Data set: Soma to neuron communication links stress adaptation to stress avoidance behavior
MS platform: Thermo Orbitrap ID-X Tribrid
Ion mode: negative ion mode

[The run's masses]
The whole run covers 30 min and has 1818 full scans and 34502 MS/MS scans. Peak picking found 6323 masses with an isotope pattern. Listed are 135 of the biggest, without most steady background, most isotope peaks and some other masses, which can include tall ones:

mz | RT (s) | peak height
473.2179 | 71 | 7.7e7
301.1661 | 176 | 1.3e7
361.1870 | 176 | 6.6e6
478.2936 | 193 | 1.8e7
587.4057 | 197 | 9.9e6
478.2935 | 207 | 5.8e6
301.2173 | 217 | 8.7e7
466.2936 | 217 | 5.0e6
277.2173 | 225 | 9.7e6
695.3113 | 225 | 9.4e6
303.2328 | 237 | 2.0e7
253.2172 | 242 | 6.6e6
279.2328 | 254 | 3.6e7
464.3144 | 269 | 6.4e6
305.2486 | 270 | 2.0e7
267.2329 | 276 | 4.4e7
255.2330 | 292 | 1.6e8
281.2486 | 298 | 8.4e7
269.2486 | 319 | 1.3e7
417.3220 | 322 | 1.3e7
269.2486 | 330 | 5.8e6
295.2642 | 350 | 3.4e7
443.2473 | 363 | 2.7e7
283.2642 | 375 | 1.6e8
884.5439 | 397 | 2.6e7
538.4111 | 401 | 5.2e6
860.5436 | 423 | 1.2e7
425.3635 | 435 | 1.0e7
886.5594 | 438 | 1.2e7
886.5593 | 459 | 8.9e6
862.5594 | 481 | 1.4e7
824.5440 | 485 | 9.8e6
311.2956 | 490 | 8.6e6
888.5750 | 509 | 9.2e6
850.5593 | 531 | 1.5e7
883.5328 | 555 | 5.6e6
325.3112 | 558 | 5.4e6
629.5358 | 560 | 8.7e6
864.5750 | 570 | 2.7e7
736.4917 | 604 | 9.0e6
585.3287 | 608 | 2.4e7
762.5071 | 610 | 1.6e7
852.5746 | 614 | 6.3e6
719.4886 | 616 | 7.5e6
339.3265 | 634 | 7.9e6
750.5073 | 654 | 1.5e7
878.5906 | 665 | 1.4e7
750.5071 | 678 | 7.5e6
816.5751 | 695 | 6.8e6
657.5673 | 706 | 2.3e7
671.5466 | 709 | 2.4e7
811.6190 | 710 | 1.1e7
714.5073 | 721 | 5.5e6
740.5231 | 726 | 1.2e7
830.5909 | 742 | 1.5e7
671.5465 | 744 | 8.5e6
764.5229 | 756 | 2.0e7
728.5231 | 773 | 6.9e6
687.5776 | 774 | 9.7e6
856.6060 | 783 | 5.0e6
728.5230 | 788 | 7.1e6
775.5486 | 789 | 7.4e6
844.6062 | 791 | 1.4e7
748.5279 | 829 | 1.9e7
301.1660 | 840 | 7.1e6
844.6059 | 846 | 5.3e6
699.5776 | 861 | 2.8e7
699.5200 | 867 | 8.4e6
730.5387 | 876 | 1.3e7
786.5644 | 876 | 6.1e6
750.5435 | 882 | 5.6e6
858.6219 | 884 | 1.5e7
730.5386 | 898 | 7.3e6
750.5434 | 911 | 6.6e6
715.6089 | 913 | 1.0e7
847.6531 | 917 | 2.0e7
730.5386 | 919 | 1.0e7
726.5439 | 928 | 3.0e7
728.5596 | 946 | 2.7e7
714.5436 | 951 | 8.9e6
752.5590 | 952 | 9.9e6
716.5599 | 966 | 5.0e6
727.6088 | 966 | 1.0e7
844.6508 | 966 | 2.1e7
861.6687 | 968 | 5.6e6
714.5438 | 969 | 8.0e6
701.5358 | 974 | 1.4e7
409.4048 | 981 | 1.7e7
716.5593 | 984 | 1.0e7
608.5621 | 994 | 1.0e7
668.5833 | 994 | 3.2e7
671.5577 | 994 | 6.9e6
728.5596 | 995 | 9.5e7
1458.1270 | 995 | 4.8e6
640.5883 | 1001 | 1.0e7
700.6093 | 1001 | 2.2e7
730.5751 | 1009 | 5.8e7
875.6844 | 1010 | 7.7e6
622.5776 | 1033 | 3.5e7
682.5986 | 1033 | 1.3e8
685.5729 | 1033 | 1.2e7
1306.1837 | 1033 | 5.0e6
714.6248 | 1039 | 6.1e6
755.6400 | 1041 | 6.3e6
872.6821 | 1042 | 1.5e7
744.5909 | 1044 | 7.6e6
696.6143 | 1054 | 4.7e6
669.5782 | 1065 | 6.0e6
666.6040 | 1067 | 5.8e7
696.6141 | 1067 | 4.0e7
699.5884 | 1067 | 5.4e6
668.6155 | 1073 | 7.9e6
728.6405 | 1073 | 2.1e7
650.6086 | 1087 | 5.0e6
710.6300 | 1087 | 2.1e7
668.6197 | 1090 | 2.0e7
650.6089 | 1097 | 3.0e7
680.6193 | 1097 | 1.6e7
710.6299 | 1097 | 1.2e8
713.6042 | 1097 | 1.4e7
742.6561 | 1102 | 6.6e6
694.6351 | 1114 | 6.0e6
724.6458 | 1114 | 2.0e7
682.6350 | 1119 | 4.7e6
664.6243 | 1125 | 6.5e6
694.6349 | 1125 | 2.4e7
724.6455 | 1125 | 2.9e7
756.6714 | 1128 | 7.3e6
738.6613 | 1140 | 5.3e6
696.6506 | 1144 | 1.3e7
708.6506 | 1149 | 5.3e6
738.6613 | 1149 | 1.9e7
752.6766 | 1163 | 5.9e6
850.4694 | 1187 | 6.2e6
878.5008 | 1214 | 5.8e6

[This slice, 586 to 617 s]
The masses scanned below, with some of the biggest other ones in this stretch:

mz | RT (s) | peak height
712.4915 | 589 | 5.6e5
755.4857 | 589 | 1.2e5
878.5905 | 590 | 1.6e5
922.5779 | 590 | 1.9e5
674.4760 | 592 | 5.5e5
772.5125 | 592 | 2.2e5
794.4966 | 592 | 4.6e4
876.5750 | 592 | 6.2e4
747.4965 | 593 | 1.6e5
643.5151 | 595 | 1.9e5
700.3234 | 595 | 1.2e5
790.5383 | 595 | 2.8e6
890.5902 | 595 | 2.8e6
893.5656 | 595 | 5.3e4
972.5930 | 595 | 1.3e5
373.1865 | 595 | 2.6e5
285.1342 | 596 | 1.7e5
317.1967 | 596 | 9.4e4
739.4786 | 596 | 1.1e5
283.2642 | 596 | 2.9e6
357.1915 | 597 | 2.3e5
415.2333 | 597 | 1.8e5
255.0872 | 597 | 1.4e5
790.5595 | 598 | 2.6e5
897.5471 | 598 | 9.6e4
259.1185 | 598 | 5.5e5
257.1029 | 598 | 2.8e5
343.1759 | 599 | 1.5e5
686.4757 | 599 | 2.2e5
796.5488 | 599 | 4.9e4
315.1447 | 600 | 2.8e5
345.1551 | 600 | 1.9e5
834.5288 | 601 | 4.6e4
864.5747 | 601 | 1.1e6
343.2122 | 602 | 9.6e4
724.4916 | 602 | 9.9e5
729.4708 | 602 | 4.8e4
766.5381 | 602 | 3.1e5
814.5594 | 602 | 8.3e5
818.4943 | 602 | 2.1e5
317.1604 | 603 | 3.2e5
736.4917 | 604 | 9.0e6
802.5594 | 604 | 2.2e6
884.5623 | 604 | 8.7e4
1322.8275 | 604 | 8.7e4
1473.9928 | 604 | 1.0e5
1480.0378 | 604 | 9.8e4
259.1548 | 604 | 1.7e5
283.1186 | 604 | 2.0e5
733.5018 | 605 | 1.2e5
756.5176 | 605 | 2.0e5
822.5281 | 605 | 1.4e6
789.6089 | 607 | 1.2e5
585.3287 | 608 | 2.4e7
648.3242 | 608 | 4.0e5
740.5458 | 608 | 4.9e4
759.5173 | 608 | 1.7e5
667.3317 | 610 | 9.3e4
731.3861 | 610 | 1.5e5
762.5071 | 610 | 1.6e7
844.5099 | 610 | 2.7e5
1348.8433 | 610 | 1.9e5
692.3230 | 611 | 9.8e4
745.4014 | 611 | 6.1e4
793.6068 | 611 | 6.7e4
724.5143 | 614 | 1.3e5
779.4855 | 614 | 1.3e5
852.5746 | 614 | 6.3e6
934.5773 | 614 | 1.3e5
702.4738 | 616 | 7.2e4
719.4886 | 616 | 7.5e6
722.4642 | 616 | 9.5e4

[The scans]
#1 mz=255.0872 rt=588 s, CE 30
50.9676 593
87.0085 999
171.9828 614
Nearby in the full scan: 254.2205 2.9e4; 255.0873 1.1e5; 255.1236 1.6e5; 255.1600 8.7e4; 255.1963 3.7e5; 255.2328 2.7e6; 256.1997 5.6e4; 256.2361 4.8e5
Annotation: Ion formula probably C12H15O6-. The spectrum may be mixed.

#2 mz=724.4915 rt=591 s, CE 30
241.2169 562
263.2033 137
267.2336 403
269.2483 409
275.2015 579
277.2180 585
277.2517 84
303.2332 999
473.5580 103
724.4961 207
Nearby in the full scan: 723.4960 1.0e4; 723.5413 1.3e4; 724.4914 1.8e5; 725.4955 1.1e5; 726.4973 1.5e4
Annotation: Ion C40H71NO8P-, likely [M-H]- of C40H72NO8P; structure open. Estimated probability 0.96. Class: Glycerophospholipids.
Peak formulas, by exact mass:
m/z 241.2169 C15H29O2-
m/z 267.2336 C17H31O2-
m/z 269.2483 C17H33O2-
m/z 275.2015 C18H27O2-
m/z 277.2180 C18H29O2-
m/z 303.2332 C20H31O2-
m/z 724.4961 C40H71NO8P- (precursor)

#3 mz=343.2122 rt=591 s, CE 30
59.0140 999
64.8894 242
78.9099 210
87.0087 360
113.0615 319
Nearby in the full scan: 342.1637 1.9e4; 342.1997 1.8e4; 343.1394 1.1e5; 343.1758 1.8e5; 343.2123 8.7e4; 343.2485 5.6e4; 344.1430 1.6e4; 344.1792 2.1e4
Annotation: The ion is C18H31O6-. Estimated probability 0.95.
Peak formulas, by exact mass:
m/z 59.0140 C2H3O2-
m/z 87.0087 C3H3O3-
m/z 113.0615 C6H9O2-

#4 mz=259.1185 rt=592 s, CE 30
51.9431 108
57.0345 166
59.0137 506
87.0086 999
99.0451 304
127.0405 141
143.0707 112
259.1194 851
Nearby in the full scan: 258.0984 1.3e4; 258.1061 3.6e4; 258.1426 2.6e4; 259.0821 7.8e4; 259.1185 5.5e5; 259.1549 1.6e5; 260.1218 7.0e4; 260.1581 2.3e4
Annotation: The ion is C12H19O6-. Estimated probability 1.00.
Peak formulas, by exact mass:
m/z 57.0345 C3H5O-
m/z 59.0137 C2H3O2-
m/z 87.0086 C3H3O3- (C9H16O3 lost)
m/z 99.0451 C5H7O2- (C7H12O4 lost)
m/z 127.0405 C6H7O3- (C6H12O3 lost)
m/z 143.0707 C7H11O3- (C5H8O3 lost)
m/z 259.1194 C12H19O6- (precursor)

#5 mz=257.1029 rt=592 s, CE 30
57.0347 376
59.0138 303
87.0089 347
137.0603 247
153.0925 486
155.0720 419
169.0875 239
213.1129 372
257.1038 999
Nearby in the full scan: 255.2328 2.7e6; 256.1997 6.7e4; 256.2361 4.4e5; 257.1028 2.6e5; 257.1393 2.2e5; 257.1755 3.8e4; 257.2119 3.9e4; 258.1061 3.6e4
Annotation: The ion is C12H17O6-. Estimated probability 0.99.
Peak formulas, by exact mass:
m/z 57.0347 C3H5O-
m/z 59.0138 C2H3O2- (C10H14O4 lost)
m/z 87.0089 C3H3O3- (C9H14O3 lost)
m/z 137.0603 C8H9O2- (C4H8O4 lost)
m/z 153.0925 C9H13O2- (C3H4O4 lost)
m/z 155.0720 C8H11O3- (C4H6O3 lost)
m/z 169.0875 C9H13O3- (C3H4O3 lost)
m/z 213.1129 C11H17O4- (CO2 lost)
m/z 257.1038 C12H17O6- (precursor)

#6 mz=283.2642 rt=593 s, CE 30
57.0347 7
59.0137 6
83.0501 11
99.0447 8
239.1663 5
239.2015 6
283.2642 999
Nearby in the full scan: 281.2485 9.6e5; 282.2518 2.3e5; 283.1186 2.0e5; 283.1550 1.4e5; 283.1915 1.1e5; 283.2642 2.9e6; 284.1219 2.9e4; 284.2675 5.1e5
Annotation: The ion is C18H35O2-. Possibly formed in the source. Estimated probability 1.00.
Peak formulas, by exact mass:
m/z 57.0347 C3H5O-
m/z 59.0137 C2H3O2-
m/z 83.0501 C5H7O-
m/z 99.0447 C5H7O2- (C13H28 lost)
m/z 239.2015 C15H27O2- (C3H8 lost)
m/z 283.2642 C18H35O2- (precursor)

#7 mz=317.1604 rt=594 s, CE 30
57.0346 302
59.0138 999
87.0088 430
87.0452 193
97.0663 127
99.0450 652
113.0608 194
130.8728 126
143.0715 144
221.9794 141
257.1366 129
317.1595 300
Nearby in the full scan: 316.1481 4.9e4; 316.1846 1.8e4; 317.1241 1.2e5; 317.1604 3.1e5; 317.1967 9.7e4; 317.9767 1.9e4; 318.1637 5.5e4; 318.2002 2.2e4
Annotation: The ion is C15H25O7-. Estimated probability 0.92.
Peak formulas, by exact mass:
m/z 57.0346 C3H5O-
m/z 59.0138 C2H3O2-
m/z 87.0088 C3H3O3-
m/z 87.0452 C4H7O2-
m/z 97.0663 C6H9O-
m/z 99.0450 C5H7O2-
m/z 113.0608 C6H9O2-
m/z 143.0715 C7H11O3- (C8H14O4 lost)
m/z 317.1595 C15H25O7- (precursor)

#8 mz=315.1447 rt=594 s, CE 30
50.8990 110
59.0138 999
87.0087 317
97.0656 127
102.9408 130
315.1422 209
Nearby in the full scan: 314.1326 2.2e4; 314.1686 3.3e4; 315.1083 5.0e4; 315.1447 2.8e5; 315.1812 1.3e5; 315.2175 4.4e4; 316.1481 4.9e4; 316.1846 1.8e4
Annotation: Ion formula probably C15H23O7-. Estimated probability 0.72.
Peak formulas, by exact mass:
m/z 59.0138 C2H3O2-
m/z 87.0087 C3H3O3-
m/z 97.0656 C6H9O-
m/z 315.1422 C15H23O7- (precursor)

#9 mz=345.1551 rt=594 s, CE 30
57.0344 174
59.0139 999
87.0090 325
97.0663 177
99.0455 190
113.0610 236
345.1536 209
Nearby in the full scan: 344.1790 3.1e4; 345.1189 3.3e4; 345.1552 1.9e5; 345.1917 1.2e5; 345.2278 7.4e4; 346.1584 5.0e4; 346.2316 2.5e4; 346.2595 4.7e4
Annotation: The ion is C16H25O8-. Estimated probability 0.97.
Peak formulas, by exact mass:
m/z 57.0344 C3H5O-
m/z 59.0139 C2H3O2-
m/z 87.0090 C3H3O3-
m/z 97.0663 C6H9O-
m/z 99.0455 C5H7O2-
m/z 113.0610 C6H9O2-
m/z 345.1536 C16H25O8- (precursor)

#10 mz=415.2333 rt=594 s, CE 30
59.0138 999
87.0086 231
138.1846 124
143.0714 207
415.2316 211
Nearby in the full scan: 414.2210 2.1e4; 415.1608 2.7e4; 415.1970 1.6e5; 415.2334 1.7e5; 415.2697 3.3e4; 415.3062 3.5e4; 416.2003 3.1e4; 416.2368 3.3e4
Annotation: The ion is C21H35O8-. Estimated probability 0.98.
Peak formulas, by exact mass:
m/z 59.0138 C2H3O2-
m/z 87.0086 C3H3O3-
m/z 143.0714 C7H11O3-
m/z 415.2316 C21H35O8- (precursor)

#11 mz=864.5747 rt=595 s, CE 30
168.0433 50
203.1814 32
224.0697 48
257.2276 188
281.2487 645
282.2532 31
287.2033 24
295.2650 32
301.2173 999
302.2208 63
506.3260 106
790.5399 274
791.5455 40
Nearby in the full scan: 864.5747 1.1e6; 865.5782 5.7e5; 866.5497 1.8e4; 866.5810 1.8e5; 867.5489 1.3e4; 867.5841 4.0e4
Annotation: Level 3: PC 18:1_20:5 | C46H80NO8P | [M+CH3COO]-.
Peak formulas, by exact mass:
m/z 168.0433 C4H11NO4P-
m/z 224.0697 C7H15NO5P-
m/z 257.2276 C19H29-
m/z 281.2487 C18H33O2-
m/z 301.2173 C20H29O2-
m/z 506.3260 C25H49NO7P-
m/z 790.5399 C45H77NO8P- (C3H6O2 lost)

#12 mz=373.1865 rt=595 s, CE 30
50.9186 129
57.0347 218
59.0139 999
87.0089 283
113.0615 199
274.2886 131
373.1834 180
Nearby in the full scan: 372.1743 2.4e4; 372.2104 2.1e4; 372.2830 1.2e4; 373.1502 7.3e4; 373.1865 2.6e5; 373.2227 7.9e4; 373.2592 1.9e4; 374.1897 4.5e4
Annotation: The ion is C18H29O8-. Estimated probability 0.98.
Peak formulas, by exact mass:
m/z 57.0347 C3H5O-
m/z 59.0139 C2H3O2-
m/z 87.0089 C3H3O3-
m/z 113.0615 C6H9O2-
m/z 373.1834 C18H29O8- (precursor)

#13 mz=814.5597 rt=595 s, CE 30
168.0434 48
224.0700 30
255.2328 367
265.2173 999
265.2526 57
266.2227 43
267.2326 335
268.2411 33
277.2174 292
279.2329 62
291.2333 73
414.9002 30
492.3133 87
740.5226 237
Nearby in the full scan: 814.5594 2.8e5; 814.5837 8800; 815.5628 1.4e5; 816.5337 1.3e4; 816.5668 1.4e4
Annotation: phosphatidylcholine; PC 34:3; C42H78NO8P; [M+CH3COO]-.
Peak formulas, by exact mass:
m/z 168.0434 C4H11NO4P-
m/z 255.2328 C16H31O2-
m/z 265.2173 C17H29O2-
m/z 267.2326 C17H31O2-
m/z 277.2174 C18H29O2-
m/z 279.2329 C18H31O2-
m/z 291.2333 C19H31O2-
m/z 740.5226 C41H75NO8P- (C3H6O2 lost)

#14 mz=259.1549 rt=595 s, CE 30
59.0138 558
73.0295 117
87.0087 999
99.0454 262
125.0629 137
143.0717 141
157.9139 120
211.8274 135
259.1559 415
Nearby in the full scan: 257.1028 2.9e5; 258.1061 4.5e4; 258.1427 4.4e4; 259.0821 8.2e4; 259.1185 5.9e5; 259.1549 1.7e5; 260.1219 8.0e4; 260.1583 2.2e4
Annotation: The ion is C13H23O5-. Estimated probability 1.00.
Peak formulas, by exact mass:
m/z 59.0138 C2H3O2-
m/z 73.0295 C3H5O2- (C10H18O3 lost)
m/z 87.0087 C3H3O3- (C10H20O2 lost)
m/z 99.0454 C5H7O2- (C8H16O3 lost)
m/z 143.0717 C7H11O3- (C6H12O2 lost)
m/z 259.1559 C13H23O5- (precursor)

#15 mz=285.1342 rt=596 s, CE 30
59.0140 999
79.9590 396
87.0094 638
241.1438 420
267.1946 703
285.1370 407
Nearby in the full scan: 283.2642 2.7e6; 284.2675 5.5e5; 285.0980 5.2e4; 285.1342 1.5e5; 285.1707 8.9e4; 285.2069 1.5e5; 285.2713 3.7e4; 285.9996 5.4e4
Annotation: The ion is C14H21O6-. Estimated probability 0.96.
Peak formulas, by exact mass:
m/z 59.0140 C2H3O2-
m/z 87.0094 C3H3O3- (C11H18O3 lost)
m/z 241.1438 C13H21O4- (CO2 lost)
m/z 285.1370 C14H21O6- (precursor)

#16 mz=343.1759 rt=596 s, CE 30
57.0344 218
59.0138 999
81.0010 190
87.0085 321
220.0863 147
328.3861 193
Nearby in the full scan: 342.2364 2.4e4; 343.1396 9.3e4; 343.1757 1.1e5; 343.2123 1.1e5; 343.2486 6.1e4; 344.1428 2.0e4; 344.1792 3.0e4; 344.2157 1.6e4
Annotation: The ion is C17H27O7-. Estimated probability 0.99.
Peak formulas, by exact mass:
m/z 57.0344 C3H5O-
m/z 59.0138 C2H3O2-
m/z 87.0085 C3H3O3-

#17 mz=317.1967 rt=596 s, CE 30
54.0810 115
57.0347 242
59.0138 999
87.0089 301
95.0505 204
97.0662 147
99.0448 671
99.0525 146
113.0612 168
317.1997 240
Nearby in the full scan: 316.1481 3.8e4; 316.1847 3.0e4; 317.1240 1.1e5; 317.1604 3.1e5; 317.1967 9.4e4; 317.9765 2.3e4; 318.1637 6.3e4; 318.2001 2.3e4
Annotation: The ion is C16H29O6-. Estimated probability 0.98.
Peak formulas, by exact mass:
m/z 57.0347 C3H5O-
m/z 59.0138 C2H3O2-
m/z 87.0089 C3H3O3-
m/z 95.0505 C6H7O-
m/z 97.0662 C6H9O-
m/z 99.0448 C5H7O2-
m/z 113.0612 C6H9O2-
m/z 317.1997 C16H29O6- (precursor)

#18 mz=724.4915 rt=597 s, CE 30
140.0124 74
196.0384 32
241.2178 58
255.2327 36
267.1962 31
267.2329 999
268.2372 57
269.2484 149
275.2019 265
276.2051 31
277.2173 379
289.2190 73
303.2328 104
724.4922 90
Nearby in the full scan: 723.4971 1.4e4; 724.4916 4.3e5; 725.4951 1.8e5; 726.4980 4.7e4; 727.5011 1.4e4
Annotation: phosphatidylethanolamine; PE 35:4; C40H72NO8P; [M-H]-.
Peak formulas, by exact mass:
m/z 140.0124 C2H7NO4P-
m/z 241.2178 C15H29O2-
m/z 267.2329 C17H31O2-
m/z 269.2484 C17H33O2-
m/z 275.2019 C18H27O2-
m/z 277.2173 C18H29O2-
m/z 303.2328 C20H31O2-
m/z 724.4922 C40H71NO8P- (precursor)

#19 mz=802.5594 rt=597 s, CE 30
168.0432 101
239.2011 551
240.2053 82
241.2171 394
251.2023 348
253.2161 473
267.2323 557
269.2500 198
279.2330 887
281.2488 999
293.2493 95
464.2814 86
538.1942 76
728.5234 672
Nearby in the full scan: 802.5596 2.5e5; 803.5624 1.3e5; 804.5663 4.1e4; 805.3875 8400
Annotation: PC 33:2, C41H78NO8P, [M+CH3COO]-; phosphatidylcholine by its class-specific fragments.
Peak formulas, by exact mass:
m/z 168.0432 C4H11NO4P-
m/z 239.2011 C15H27O2-
m/z 241.2171 C15H29O2-
m/z 251.2023 C16H27O2-
m/z 267.2323 C17H31O2-
m/z 279.2330 C18H31O2-
m/z 281.2488 C18H33O2-
m/z 293.2493 C19H33O2-
m/z 728.5234 C40H75NO8P- (C3H6O2 lost)

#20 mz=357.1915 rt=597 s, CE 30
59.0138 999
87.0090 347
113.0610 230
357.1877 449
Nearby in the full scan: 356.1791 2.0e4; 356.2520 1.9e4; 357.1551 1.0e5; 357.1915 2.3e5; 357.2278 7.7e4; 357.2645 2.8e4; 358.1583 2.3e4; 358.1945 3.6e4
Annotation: The ion is C18H29O7-. Estimated probability 0.99.
Peak formulas, by exact mass:
m/z 59.0138 C2H3O2-
m/z 87.0090 C3H3O3-
m/z 113.0610 C6H9O2-
m/z 357.1877 C18H29O7- (precursor)

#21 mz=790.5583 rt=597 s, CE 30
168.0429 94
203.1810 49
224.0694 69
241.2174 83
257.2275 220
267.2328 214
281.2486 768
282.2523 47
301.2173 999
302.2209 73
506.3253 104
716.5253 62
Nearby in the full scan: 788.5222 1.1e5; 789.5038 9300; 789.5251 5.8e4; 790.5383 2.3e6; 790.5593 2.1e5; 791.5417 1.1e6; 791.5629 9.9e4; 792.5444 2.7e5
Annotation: The ion is C42H81NO10P-. Estimated probability 0.98. Class: Glycerophospholipids.
Peak formulas, by exact mass:
m/z 168.0429 C4H11NO4P-
m/z 203.1810 C15H23-
m/z 224.0694 C7H15NO5P-
m/z 241.2174 C15H29O2-
m/z 257.2275 C19H29-
m/z 267.2328 C17H31O2-
m/z 281.2486 C18H33O2-
m/z 301.2173 C20H29O2-
m/z 506.3253 C25H49NO7P-
m/z 716.5253 C39H75NO8P- (C3H6O2 lost)

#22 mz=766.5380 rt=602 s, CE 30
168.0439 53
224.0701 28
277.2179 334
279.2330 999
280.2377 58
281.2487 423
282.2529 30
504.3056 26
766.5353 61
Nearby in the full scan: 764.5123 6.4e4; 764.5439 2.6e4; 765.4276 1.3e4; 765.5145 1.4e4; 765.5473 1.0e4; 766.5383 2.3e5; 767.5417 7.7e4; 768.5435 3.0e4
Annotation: Ion C43H77NO8P-, likely [M-H]- of C43H78NO8P; structure open. Estimated probability 0.99. Class: Glycerophospholipids.
Peak formulas, by exact mass:
m/z 168.0439 C4H11NO4P-
m/z 277.2179 C18H29O2-
m/z 279.2330 C18H31O2-
m/z 281.2487 C18H33O2-
m/z 766.5353 C43H77NO8P- (precursor)

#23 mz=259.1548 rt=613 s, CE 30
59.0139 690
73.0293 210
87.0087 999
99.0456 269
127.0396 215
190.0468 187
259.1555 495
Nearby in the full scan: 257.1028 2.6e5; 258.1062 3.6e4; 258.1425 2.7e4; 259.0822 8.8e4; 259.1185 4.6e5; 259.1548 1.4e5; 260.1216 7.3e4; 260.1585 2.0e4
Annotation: The ion is C13H23O5-. Estimated probability 1.00.
Peak formulas, by exact mass:
m/z 59.0139 C2H3O2-
m/z 73.0293 C3H5O2- (C10H18O3 lost)
m/z 87.0087 C3H3O3- (C10H20O2 lost)
m/z 99.0456 C5H7O2- (C8H16O3 lost)
m/z 127.0396 C6H7O3- (C7H16O2 lost)
m/z 259.1555 C13H23O5- (precursor)

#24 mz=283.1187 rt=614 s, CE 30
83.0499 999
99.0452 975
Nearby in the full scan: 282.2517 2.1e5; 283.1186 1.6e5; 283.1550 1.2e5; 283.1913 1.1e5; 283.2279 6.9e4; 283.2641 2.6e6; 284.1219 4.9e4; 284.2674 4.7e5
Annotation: The ion is C14H19O6-. Estimated probability 0.92.
Peak formulas, by exact mass:
m/z 83.0499 C5H7O-
m/z 99.0452 C5H7O2- (C9H12O4 lost)

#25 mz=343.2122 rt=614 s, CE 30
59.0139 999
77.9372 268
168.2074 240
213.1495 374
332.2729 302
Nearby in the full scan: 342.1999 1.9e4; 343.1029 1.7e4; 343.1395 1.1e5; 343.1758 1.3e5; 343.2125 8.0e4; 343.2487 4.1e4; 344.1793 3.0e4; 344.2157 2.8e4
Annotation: The ion is C18H31O6-. Estimated probability 0.95.
Peak formulas, by exact mass:
m/z 59.0139 C2H3O2-
m/z 213.1495 C12H21O3- (C6H10O3 lost)

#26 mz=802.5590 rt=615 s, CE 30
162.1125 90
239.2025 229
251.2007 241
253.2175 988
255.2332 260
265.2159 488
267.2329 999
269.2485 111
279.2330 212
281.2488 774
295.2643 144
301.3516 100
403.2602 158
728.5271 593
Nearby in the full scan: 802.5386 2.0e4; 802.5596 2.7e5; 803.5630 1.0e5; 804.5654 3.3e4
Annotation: PC 16:1_17:1, C41H78NO8P, [M+CH3COO]-; phosphatidylcholine by its class-specific fragments.
Peak formulas, by exact mass:
m/z 239.2025 C15H27O2-
m/z 251.2007 C16H27O2-
m/z 253.2175 C16H29O2-
m/z 255.2332 C16H31O2-
m/z 267.2329 C17H31O2-
m/z 269.2485 C17H33O2-
m/z 279.2330 C18H31O2-
m/z 281.2488 C18H33O2-
m/z 295.2643 C19H35O2-

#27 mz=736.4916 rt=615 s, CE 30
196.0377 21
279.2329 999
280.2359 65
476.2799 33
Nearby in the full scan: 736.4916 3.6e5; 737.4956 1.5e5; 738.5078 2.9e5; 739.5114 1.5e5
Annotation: Ion C41H71NO8P-, likely [M-H]- of C41H72NO8P; structure open. Estimated probability 0.99.
Peak formulas, by exact mass:
m/z 279.2329 C18H31O2-

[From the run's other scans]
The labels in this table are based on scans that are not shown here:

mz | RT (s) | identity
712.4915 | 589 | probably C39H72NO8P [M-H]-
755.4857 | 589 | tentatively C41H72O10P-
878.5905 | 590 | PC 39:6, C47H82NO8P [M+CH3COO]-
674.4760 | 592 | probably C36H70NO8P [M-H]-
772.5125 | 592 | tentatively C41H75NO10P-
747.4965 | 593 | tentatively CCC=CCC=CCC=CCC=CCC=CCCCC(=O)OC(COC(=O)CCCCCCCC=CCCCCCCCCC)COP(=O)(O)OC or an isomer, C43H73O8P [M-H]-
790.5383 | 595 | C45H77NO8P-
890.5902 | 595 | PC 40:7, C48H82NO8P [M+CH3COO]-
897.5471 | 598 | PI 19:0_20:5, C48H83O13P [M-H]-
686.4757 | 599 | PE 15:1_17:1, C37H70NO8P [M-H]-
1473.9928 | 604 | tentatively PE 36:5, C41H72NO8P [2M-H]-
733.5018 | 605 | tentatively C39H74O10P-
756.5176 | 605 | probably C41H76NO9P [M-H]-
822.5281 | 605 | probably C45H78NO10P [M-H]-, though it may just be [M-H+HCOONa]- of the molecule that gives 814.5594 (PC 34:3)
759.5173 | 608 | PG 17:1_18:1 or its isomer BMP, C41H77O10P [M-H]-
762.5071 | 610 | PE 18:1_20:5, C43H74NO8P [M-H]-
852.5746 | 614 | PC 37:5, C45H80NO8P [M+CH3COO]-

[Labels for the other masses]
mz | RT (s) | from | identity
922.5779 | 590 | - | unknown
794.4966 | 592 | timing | probably [M-H+CH3COONa]- of the molecule that gives 712.4915 (C39H72NO8P)
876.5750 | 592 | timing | probably [M+HCOO]- of the molecule that gives 890.5902 (PC 40:7)
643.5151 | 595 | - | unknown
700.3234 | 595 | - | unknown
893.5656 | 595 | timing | probably [M+NO3]- of the molecule that gives 890.5902 (PC 40:7)
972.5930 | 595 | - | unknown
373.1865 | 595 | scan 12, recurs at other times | C18H29O8- (perhaps background, or a peak's tail)
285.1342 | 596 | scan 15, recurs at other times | C14H21O6- (perhaps background, or a peak's tail)
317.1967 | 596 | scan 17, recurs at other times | C16H29O6- (perhaps background, or a peak's tail)
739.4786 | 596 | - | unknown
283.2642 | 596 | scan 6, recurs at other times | C18H35O2- (perhaps background, or a peak's tail)
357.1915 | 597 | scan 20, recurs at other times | C18H29O7- (perhaps background, or a peak's tail)
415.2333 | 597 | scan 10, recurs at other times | C21H35O8- (perhaps background, or a peak's tail)
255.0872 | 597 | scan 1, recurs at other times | tentatively C12H15O6- (the spectrum may be mixed) (perhaps background, or a peak's tail)
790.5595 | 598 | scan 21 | C42H81NO10P-
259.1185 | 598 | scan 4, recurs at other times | C12H19O6- (perhaps background, or a peak's tail)
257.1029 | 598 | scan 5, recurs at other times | C12H17O6- (perhaps background, or a peak's tail)
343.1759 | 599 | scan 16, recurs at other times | C17H27O7- (perhaps background, or a peak's tail)
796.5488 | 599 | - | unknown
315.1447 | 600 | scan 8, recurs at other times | tentatively C15H23O7- (perhaps background, or a peak's tail)
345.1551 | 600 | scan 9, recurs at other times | C16H25O8- (perhaps background, or a peak's tail)
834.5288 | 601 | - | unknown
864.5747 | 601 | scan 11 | PC 18:1_20:5, C46H80NO8P [M+CH3COO]-
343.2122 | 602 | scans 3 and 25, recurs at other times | C18H31O6- (perhaps background, or a peak's tail)
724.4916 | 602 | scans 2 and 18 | PE 35:4, C40H72NO8P [M-H]-
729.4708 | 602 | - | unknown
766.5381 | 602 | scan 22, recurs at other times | probably C43H78NO8P [M-H]- (perhaps background, or a peak's tail)
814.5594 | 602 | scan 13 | PC 34:3, C42H78NO8P [M+CH3COO]-
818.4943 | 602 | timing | probably [M-H+CH3COONa]- of the molecule that gives 1473.9928 (tentatively PE 36:5)
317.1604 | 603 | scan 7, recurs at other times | C15H25O7- (perhaps background, or a peak's tail)
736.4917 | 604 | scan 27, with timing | probably [M-H]- of the molecule that gives 1473.9928 (tentatively PE 36:5)
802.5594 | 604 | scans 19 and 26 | PC 33:2, C41H78NO8P [M+CH3COO]-
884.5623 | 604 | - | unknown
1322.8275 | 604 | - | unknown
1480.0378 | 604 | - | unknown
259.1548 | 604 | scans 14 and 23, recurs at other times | C13H23O5- (perhaps background, or a peak's tail)
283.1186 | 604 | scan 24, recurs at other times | C14H19O6- (perhaps background, or a peak's tail)
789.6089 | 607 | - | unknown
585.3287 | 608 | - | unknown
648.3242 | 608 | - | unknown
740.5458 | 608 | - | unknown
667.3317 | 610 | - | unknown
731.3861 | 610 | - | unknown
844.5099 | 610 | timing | probably [M-H+CH3COONa]- of the molecule that gives 762.5071 (PE 18:1_20:5)
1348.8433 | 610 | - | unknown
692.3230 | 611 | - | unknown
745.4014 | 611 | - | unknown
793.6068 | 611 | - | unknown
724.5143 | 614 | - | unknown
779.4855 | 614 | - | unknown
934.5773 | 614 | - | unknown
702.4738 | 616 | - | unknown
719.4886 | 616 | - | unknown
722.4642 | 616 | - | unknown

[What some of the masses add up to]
- At 589 s, 2 masses probably come from one molecule, C39H72NO8P: 712.4915 [M-H]- and 794.4966 [M-H+CH3COONa]-.
- At 595 s, 3 masses probably come from one molecule, PC 40:7 (C48H82NO8P): 890.5902 [M+CH3COO]-, 876.5750 [M+HCOO]- and 893.5656 [M+NO3]-.
- At 604 s, 3 masses probably come from one molecule, tentatively PE 36:5 (C41H72NO8P): 1473.9928 [2M-H]-, 736.4917 [M-H]- and 818.4943 [M-H+CH3COONa]-.
- At 610 s, 2 masses probably come from one molecule, PE 18:1_20:5 (C43H74NO8P): 762.5071 [M-H]- and 844.5099 [M-H+CH3COONa]-.